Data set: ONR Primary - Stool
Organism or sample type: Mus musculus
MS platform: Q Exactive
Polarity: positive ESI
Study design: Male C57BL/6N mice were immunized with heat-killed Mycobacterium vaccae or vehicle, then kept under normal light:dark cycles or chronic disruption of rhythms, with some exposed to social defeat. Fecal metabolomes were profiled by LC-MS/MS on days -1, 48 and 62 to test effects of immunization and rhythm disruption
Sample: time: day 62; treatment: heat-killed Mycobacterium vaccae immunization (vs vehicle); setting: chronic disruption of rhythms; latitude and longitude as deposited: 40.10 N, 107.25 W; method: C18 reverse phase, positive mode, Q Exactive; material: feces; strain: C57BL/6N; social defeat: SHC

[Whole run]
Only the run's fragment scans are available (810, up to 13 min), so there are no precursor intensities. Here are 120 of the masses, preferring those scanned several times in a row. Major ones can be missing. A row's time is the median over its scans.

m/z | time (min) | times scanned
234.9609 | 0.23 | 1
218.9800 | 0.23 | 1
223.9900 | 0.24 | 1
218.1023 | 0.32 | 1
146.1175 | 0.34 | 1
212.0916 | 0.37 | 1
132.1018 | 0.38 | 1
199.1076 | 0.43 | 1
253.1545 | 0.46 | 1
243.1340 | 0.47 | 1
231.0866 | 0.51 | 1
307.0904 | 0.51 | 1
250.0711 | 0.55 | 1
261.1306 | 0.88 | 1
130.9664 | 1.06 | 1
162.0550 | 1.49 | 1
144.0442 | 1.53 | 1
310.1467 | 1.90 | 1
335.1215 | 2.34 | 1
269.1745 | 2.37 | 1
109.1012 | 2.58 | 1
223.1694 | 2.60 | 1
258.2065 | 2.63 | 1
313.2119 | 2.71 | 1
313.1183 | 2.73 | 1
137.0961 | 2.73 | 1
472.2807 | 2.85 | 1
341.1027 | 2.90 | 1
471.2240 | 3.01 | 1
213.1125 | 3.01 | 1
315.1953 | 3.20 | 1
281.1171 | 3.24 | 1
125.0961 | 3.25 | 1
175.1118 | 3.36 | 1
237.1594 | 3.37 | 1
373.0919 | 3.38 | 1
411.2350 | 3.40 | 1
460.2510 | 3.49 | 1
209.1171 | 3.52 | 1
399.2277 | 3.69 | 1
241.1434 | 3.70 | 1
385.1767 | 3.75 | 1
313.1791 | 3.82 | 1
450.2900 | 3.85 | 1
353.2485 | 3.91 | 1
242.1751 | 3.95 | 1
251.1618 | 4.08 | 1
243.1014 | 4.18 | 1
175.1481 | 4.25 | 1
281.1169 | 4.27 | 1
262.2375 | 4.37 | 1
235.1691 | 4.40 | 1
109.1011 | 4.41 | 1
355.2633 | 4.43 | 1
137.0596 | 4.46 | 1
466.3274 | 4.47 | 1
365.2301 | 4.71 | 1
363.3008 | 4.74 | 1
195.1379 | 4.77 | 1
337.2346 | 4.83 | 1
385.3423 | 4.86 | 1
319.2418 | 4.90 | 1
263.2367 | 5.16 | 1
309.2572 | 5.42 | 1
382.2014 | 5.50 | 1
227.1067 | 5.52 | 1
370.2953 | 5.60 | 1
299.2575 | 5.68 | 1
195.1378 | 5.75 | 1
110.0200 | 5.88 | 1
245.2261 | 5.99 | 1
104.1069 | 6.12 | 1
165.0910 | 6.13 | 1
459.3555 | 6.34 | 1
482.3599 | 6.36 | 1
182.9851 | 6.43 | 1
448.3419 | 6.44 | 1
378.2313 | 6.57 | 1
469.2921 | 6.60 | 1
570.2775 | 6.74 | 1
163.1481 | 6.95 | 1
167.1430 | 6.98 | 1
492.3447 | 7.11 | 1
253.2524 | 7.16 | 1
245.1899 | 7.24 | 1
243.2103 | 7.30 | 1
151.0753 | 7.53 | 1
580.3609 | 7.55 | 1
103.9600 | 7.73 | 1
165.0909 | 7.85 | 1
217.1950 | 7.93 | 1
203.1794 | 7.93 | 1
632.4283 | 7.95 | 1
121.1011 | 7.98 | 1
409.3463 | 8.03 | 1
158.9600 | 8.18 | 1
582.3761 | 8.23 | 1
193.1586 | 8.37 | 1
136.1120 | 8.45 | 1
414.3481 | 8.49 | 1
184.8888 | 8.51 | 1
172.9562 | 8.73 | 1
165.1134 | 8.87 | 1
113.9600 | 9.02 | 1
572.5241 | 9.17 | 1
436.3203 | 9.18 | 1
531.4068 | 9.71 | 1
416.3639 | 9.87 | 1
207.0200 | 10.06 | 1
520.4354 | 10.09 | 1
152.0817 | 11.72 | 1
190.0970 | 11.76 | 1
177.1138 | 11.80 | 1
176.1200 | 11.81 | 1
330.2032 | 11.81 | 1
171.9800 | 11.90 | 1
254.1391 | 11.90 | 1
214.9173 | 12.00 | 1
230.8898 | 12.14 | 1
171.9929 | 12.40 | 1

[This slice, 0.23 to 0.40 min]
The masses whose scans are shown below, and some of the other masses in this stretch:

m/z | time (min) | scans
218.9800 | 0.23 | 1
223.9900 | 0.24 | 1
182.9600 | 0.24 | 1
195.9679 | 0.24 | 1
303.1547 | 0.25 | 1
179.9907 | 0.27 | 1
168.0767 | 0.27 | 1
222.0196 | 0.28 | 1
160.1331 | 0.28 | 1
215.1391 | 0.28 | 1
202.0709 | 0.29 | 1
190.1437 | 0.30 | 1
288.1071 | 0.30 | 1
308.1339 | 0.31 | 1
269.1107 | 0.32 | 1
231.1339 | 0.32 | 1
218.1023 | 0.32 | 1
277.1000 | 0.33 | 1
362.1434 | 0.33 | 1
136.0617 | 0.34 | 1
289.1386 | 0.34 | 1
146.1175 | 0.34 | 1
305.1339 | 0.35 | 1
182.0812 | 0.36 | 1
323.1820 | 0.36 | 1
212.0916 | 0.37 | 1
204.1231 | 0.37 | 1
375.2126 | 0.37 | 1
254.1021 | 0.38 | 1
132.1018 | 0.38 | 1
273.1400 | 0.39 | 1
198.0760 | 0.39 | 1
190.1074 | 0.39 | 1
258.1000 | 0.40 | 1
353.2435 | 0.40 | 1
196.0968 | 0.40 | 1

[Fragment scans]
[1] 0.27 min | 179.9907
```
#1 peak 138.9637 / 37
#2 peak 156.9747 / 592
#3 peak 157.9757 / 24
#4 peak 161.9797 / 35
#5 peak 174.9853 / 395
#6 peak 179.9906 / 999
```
Likely inorganic or metal-containing ion. Confidence 0.80.

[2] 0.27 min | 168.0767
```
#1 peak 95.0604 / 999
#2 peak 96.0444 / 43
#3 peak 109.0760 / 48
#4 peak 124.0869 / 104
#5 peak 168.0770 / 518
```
Likely Spinacine, O=C(O)C1Cc2[nH]cnc2CN1 (C7H9N3O2, [M+H]+). Confidence 0.85. Class: Carboxylic acids and derivatives.
Possible structures for C7H9N3O2 [M+H]+ (probability):
Spinacine, O=C(O)C1Cc2[nH]cnc2CN1 (85%)
other (15%)
Peaks:
168.0770 precursor
124.0869 C6H10N3+ loss of CO2
109.0760 C6H9N2+ loss of CHNO2
96.0444 C5H6NO+ loss of C2H4N2O
95.0604 C5H7N2+ loss of C2H3NO2

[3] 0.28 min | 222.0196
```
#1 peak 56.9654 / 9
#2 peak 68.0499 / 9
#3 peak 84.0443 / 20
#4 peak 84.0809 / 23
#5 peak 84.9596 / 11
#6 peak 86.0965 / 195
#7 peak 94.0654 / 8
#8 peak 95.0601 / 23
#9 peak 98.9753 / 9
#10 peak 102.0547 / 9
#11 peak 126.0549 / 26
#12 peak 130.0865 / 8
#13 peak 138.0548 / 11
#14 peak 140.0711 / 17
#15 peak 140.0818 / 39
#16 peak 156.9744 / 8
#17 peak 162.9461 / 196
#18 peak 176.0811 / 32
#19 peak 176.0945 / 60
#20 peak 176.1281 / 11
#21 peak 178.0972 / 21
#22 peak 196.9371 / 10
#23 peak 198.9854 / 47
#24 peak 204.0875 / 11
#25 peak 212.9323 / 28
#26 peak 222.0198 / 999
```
[M+K]+ of C5H13NO4S; best candidate, uncertain: choline sulfate, C[N+](C)(C)CCOS(=O)(=O)[O-]. This scan alone may not settle the call. Confidence 0.70.
Possible structures for C5H13NO4S [M+K]+ (probability):
choline sulfate, C[N+](C)(C)CCOS(=O)(=O)[O-] (70%)
other (30%)
Peaks:
222.0198 precursor
162.9461 C2H4KO4S+ loss of C3H9N
102.0547 C4H8NO2+
98.9753 H3O4S+
86.0965 C5H12N+
84.0809 C5H10N+
84.0443 C4H6NO+
68.0499 C4H6N+

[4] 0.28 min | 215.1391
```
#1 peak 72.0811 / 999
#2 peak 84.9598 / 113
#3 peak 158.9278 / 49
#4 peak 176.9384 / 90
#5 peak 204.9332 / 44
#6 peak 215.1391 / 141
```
Ion formula probably C10H19N2O3+. Confidence 0.67.
Possible structures for C10H18N2O3 [M+H]+ (probability):
Valylproline, CC(C)C(N)C(=O)N1CCCC1C(=O)O (22%)
other (78%)
Peaks:
215.1391 precursor
72.0811 C4H10N+

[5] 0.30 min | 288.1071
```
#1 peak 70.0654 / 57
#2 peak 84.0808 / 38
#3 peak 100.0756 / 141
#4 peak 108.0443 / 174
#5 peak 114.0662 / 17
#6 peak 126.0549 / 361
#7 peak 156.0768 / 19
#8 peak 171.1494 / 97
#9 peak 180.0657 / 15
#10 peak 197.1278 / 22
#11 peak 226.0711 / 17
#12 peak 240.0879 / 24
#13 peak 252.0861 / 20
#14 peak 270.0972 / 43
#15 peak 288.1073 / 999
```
Ion formula probably C12H18NO7+. Another ion of the same compound would help confirm this. Confidence 0.89.
Peaks:
288.1073 precursor
270.0972 C12H16NO6+ loss of H2O
252.0861 C12H14NO5+ loss of 2 H2O
226.0711 C10H12NO5+ loss of C2H6O2
180.0657 C9H10NO3+
126.0549 C6H8NO2+
108.0443 C6H6NO+
100.0756 C5H10NO+
84.0808 C5H10N+
70.0654 C4H8N+

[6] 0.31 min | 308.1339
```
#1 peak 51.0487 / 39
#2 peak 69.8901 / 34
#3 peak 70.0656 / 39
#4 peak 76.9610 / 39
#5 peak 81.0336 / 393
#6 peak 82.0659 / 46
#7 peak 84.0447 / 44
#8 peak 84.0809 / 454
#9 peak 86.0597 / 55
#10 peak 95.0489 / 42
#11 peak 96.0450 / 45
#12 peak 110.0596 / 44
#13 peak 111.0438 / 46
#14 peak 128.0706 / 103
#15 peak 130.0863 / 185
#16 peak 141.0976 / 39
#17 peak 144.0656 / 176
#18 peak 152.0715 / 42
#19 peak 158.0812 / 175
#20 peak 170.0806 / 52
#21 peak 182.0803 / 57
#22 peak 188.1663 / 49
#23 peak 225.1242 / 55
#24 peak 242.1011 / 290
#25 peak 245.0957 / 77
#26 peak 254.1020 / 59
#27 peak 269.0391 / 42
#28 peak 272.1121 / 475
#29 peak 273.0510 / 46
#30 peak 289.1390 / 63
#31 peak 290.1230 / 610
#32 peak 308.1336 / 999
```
C12H22NO8+; most likely C12H21NO8 as [M+H]+. No structure assigned. Confidence 0.72.
Peaks:
308.1336 precursor
290.1230 C12H20NO7+ loss of H2O
272.1121 C12H18NO6+ loss of 2 H2O
254.1020 C12H16NO5+ loss of 3 H2O
182.0803 C9H12NO3+
170.0806 C8H12NO3+
158.0812 C7H12NO3+
152.0715 C8H10NO2+
144.0656 C6H10NO3+
130.0863 C6H12NO2+
128.0706 C6H10NO2+
111.0438 C6H7O2+
110.0596 C6H8NO+
96.0450 C5H6NO+
95.0489 C6H7O+
86.0597 C4H8NO+
84.0809 C5H10N+
84.0447 C4H6NO+
82.0659 C5H8N+
81.0336 C5H5O+
70.0656 C4H8N+

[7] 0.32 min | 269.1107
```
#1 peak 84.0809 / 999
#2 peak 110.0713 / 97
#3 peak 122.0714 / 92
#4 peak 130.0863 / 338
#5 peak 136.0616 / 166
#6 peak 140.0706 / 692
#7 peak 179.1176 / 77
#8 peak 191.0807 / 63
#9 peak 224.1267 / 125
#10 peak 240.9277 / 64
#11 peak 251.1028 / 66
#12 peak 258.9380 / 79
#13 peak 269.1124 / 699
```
[M+Na]+ of C10H18N2O5; a weak lead is aspartylleucine, CC(C)CC(NC(=O)C(N)CC(=O)O)C(=O)O or something close to it. Confidence 0.56. Class: Carboxylic acids and derivatives. Another ion of the same compound would help confirm this.
Peaks:
269.1124 precursor
191.0807 C10H11N2O2+
140.0706 C7H10NO2+
130.0863 C6H12NO2+
84.0809 C5H10N+

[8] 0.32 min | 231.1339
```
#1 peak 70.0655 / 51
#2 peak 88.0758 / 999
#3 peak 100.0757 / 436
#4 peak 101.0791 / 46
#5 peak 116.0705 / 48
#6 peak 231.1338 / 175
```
C10H19N2O4+; most likely C10H18N2O4 as [M+H]+. No structure assigned. Confidence 0.98. Class: Carboxylic acids and derivatives.
Peaks:
231.1338 precursor
116.0705 C5H10NO2+
100.0757 C5H10NO+
88.0758 C4H10NO+
70.0655 C4H8N+

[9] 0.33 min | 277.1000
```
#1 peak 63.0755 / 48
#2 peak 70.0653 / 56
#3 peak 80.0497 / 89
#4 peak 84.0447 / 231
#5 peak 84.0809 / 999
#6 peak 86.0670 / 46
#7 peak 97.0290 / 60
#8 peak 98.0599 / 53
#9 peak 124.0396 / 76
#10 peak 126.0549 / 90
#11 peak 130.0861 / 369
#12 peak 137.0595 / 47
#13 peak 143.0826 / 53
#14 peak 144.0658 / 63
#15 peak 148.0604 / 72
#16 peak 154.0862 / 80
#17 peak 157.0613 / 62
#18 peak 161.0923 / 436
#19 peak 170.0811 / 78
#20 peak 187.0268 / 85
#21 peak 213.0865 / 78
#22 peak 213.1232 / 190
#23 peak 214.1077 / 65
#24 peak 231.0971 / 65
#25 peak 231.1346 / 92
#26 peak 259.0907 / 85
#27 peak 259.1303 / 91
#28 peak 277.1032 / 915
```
By mass alone: 161.0923 C6H13N2O3+, 126.0549 C6H8NO2+, 124.0396 C6H6NO2+, 98.0599 C5H8NO+, 97.0290 C5H5O2+, 84.0809 C5H10N+, 84.0447 C4H6NO+, 80.0497 C5H6N+, 70.0653 C4H8N+. Commonly read as 84.0809 (lysine or pipecolate immonium), 84.0447 (glutamate or glutamine fragment), though other structures fit.

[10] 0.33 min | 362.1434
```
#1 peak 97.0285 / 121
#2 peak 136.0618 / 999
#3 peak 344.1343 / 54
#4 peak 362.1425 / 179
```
By mass alone: 136.0618 C5H6N5+, 97.0285 C5H5O2+. Commonly read as 136.0618 (protonated adenine), though other structures fit. Tentative formulas, best first: C14H21N5NaO5+, score 0.21.

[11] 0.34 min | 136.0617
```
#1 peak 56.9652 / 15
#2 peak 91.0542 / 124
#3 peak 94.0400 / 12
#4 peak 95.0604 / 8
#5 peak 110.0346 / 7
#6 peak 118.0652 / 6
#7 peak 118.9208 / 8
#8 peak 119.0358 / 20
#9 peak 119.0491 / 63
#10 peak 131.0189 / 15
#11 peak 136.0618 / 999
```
The ion is C5H6N5+.

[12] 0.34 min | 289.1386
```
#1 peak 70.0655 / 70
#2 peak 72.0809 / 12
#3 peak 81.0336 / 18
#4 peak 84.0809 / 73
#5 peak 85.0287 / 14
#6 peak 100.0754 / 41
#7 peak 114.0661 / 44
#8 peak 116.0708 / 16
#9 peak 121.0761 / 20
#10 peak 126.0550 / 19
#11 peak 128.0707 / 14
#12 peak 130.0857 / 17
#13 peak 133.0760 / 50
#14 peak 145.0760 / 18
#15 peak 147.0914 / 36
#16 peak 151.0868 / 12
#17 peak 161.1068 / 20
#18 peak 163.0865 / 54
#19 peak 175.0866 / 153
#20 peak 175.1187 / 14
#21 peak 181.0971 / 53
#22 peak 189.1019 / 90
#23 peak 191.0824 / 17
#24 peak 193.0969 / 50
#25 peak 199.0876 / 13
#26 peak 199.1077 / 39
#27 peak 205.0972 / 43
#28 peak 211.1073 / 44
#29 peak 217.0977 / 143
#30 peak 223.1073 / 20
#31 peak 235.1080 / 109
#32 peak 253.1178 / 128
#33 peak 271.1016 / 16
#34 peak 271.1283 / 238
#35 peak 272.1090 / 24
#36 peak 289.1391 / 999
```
C12H21N2O6+; most likely C12H20N2O6 as [M+H]+. No structure assigned. Confidence 0.98. Class: Diazines.
Possible structures for C12H20N2O6 [M+H]+ (probability):
4-[6-(2,3,4-trihydroxybutyl)pyrazin-2-yl]butane-1,2,3-triol, OCC(O)C(O)Cc1cncc(CC(O)C(O)CO)n1 (9%)
4-[5-(2,3,4-trihydroxybutyl)pyrazin-2-yl]butane-1,2,3-triol, OCC(O)C(O)Cc1cnc(CC(O)C(O)CO)cn1 (in silico) (8%)
1-[5-(3,4-dihydroxybutyl)pyrazin-2-yl]butane-1,2,3,4-tetrol, OCC(O)CCc1cnc(C(O)C(O)C(O)CO)cn1 (4%)
other (79%)
Peaks:
289.1391 precursor
271.1283 C12H19N2O5+ loss of H2O
253.1178 C12H17N2O4+ loss of 2 H2O
235.1080 C12H15N2O3+ loss of 3 H2O
223.1073 C11H15N2O3+
217.0977 C12H13N2O2+
211.1073 C10H15N2O3+ loss of C2H6O3
205.0972 C11H13N2O2+
199.1077 C9H15N2O3+ loss of C3H6O3
199.0876 C12H11N2O+
193.0969 C10H13N2O2+
191.0824 C10H11N2O2+
189.1019 C11H13N2O+
181.0971 C9H13N2O2+
175.0866 C10H11N2O+
163.0865 C9H11N2O+
161.1068 C10H13N2+
151.0868 C8H11N2O+
147.0914 C9H11N2+
145.0760 C9H9N2+
133.0760 C8H9N2+
130.0857 C6H12NO2+
128.0707 C6H10NO2+
126.0550 C6H8NO2+
121.0761 C7H9N2+
116.0708 C5H10NO2+
100.0754 C5H10NO+
85.0287 C4H5O2+
84.0809 C5H10N+
81.0336 C5H5O+
72.0809 C4H10N+
70.0655 C4H8N+

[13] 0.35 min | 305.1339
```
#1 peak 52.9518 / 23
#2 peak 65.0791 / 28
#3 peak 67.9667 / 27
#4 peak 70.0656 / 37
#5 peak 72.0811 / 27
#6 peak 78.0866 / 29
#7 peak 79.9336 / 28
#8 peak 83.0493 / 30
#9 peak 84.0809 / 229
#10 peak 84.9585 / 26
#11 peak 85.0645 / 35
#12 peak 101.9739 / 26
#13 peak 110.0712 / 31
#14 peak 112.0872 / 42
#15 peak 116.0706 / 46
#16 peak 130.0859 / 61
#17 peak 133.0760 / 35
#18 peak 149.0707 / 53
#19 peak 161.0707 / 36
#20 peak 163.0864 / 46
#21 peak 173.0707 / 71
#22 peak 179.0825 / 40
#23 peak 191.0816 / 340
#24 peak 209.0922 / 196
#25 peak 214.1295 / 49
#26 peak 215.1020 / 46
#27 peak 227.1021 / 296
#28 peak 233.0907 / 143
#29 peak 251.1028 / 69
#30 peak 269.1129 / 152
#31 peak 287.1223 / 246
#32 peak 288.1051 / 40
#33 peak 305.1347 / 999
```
Likely Deoxyfructosazine, OCC(O)C(O)Cc1cnc(C(O)C(O)C(O)CO)cn1 or a close isomer (C12H20N2O7, [M+H]+). Confidence 0.71. Class: Diazines.
Possible structures for C12H20N2O7 [M+H]+ (probability):
Deoxyfructosazine, OCC(O)C(O)Cc1cnc(C(O)C(O)C(O)CO)cn1 (10%)
OCC(O)C(O)Cc1cncc(C(O)C(O)C(O)CO)n1 (10%)
other (80%)
Peaks:
305.1347 precursor
269.1129 C12H17N2O5+ loss of 2 H2O
251.1028 C12H15N2O4+ loss of 3 H2O
227.1021 C10H15N2O4+ loss of C2H6O3
215.1020 C9H15N2O4+ loss of C3H6O3
209.0922 C10H13N2O3+
191.0816 C10H11N2O2+
179.0825 C9H11N2O2+
173.0707 C10H9N2O+
163.0864 C9H11N2O+
161.0707 C9H9N2O+
149.0707 C8H9N2O+
133.0760 C8H9N2+
130.0859 C6H12NO2+
116.0706 C5H10NO2+
85.0645 C5H9O+
84.0809 C5H10N+
83.0493 C5H7O+
72.0811 C4H10N+
70.0656 C4H8N+

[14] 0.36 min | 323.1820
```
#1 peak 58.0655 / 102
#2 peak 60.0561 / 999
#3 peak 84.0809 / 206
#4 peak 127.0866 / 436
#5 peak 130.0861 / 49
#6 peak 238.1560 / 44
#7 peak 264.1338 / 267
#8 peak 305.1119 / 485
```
By mass alone: 127.0866 C6H11N2O+, 84.0809 C5H10N+, 58.0655 C3H8N+. Commonly read as 84.0809 (lysine or pipecolate immonium), though other structures fit.

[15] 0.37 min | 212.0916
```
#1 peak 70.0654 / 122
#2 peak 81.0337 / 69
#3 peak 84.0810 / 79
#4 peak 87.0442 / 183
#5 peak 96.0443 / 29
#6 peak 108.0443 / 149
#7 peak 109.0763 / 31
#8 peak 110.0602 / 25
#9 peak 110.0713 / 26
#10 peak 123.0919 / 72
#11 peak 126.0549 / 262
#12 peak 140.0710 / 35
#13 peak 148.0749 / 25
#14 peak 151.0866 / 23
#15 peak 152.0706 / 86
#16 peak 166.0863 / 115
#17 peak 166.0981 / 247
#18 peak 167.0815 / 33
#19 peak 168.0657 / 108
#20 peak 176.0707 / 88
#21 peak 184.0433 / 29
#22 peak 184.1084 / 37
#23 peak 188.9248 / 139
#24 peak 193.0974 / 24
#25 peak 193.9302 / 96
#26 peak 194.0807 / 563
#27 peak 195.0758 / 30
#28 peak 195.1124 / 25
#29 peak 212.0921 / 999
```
C10H14NO4+; most likely C10H13NO4 as [M+H]+. No structure assigned. Confidence 0.78.
Possible structures for C10H13NO4 [M+H]+ (probability):
4-[2-formyl-5-(hydroxymethyl)pyrrol-1-yl]butanoic acid, O=Cc1ccc(CO)n1CCCC(=O)O (14%)
other (86%)
Peaks:
212.0921 precursor
194.0807 C10H12NO3+ loss of H2O
176.0707 C10H10NO2+ loss of 2 H2O
168.0657 C8H10NO3+ loss of C2H4O
166.0863 C9H12NO2+ loss of CH2O2
152.0706 C8H10NO2+ loss of C2H4O2
148.0749 C9H10NO+ loss of CH2O2 + H2O
140.0710 C7H10NO2+ loss of C3H4O2
126.0549 C6H8NO2+ loss of C4H6O2
110.0602 C6H8NO+
108.0443 C6H6NO+
96.0443 C5H6NO+
87.0442 C4H7O2+
84.0810 C5H10N+
81.0337 C5H5O+
70.0654 C4H8N+

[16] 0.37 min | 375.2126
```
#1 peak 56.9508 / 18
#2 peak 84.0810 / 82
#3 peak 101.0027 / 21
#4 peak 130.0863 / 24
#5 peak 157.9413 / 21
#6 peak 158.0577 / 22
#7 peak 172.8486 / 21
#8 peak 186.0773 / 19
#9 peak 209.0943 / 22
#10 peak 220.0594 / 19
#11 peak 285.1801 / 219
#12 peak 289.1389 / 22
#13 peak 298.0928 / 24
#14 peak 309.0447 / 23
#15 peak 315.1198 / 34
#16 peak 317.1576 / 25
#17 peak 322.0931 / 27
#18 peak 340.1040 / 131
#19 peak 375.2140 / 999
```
By mass alone: 130.0863 C6H12NO2+, 84.0810 C5H10N+. Commonly read as 84.0810 (lysine or pipecolate immonium), though other structures fit.

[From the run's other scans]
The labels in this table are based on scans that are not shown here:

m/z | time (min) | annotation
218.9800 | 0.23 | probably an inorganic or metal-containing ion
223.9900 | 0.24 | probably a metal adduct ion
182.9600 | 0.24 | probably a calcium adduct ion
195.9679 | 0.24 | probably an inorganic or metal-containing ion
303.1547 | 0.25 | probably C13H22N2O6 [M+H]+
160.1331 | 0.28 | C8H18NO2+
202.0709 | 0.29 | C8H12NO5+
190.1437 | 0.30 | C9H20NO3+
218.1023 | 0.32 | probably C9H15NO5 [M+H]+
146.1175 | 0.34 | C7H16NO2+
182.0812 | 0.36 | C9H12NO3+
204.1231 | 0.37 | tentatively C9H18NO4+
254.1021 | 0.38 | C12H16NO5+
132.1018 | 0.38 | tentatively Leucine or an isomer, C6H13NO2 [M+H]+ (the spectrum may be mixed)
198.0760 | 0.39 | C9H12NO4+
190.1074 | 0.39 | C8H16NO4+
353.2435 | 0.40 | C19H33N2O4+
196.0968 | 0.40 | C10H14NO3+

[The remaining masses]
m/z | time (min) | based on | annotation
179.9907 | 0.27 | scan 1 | probably an inorganic or metal-containing ion
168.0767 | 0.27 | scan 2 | likely Spinacine, C7H9N3O2 [M+H]+
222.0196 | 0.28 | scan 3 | tentatively choline sulfate, C5H13NO4S [M+K]+
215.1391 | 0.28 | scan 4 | tentatively C10H19N2O3+
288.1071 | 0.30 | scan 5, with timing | probably [M+H-NH3]+ of the molecule that gives 305.1339 (likely Deoxyfructosazine or an isomer)
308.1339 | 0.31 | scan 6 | probably C12H21NO8 [M+H]+
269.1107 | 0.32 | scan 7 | tentatively aspartylleucine or an isomer, C10H18N2O5 [M+Na]+
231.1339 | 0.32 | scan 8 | probably C10H18N2O4 [M+H]+
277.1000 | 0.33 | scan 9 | unknown
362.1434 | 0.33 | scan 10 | unknown
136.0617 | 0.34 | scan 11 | probably C5H6N5+
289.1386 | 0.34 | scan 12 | probably C12H20N2O6 [M+H]+
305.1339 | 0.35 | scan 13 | likely Deoxyfructosazine or an isomer, C12H20N2O7 [M+H]+
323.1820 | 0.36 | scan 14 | unknown
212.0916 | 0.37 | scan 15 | probably C10H13NO4 [M+H]+
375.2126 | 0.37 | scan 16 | unknown
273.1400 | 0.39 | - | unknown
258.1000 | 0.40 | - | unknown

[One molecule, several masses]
- At 0.35 min, 2 masses probably come from one molecule, likely Deoxyfructosazine or an isomer (C12H20N2O7): 305.1339 [M+H]+ and 288.1071 [M+H-NH3]+.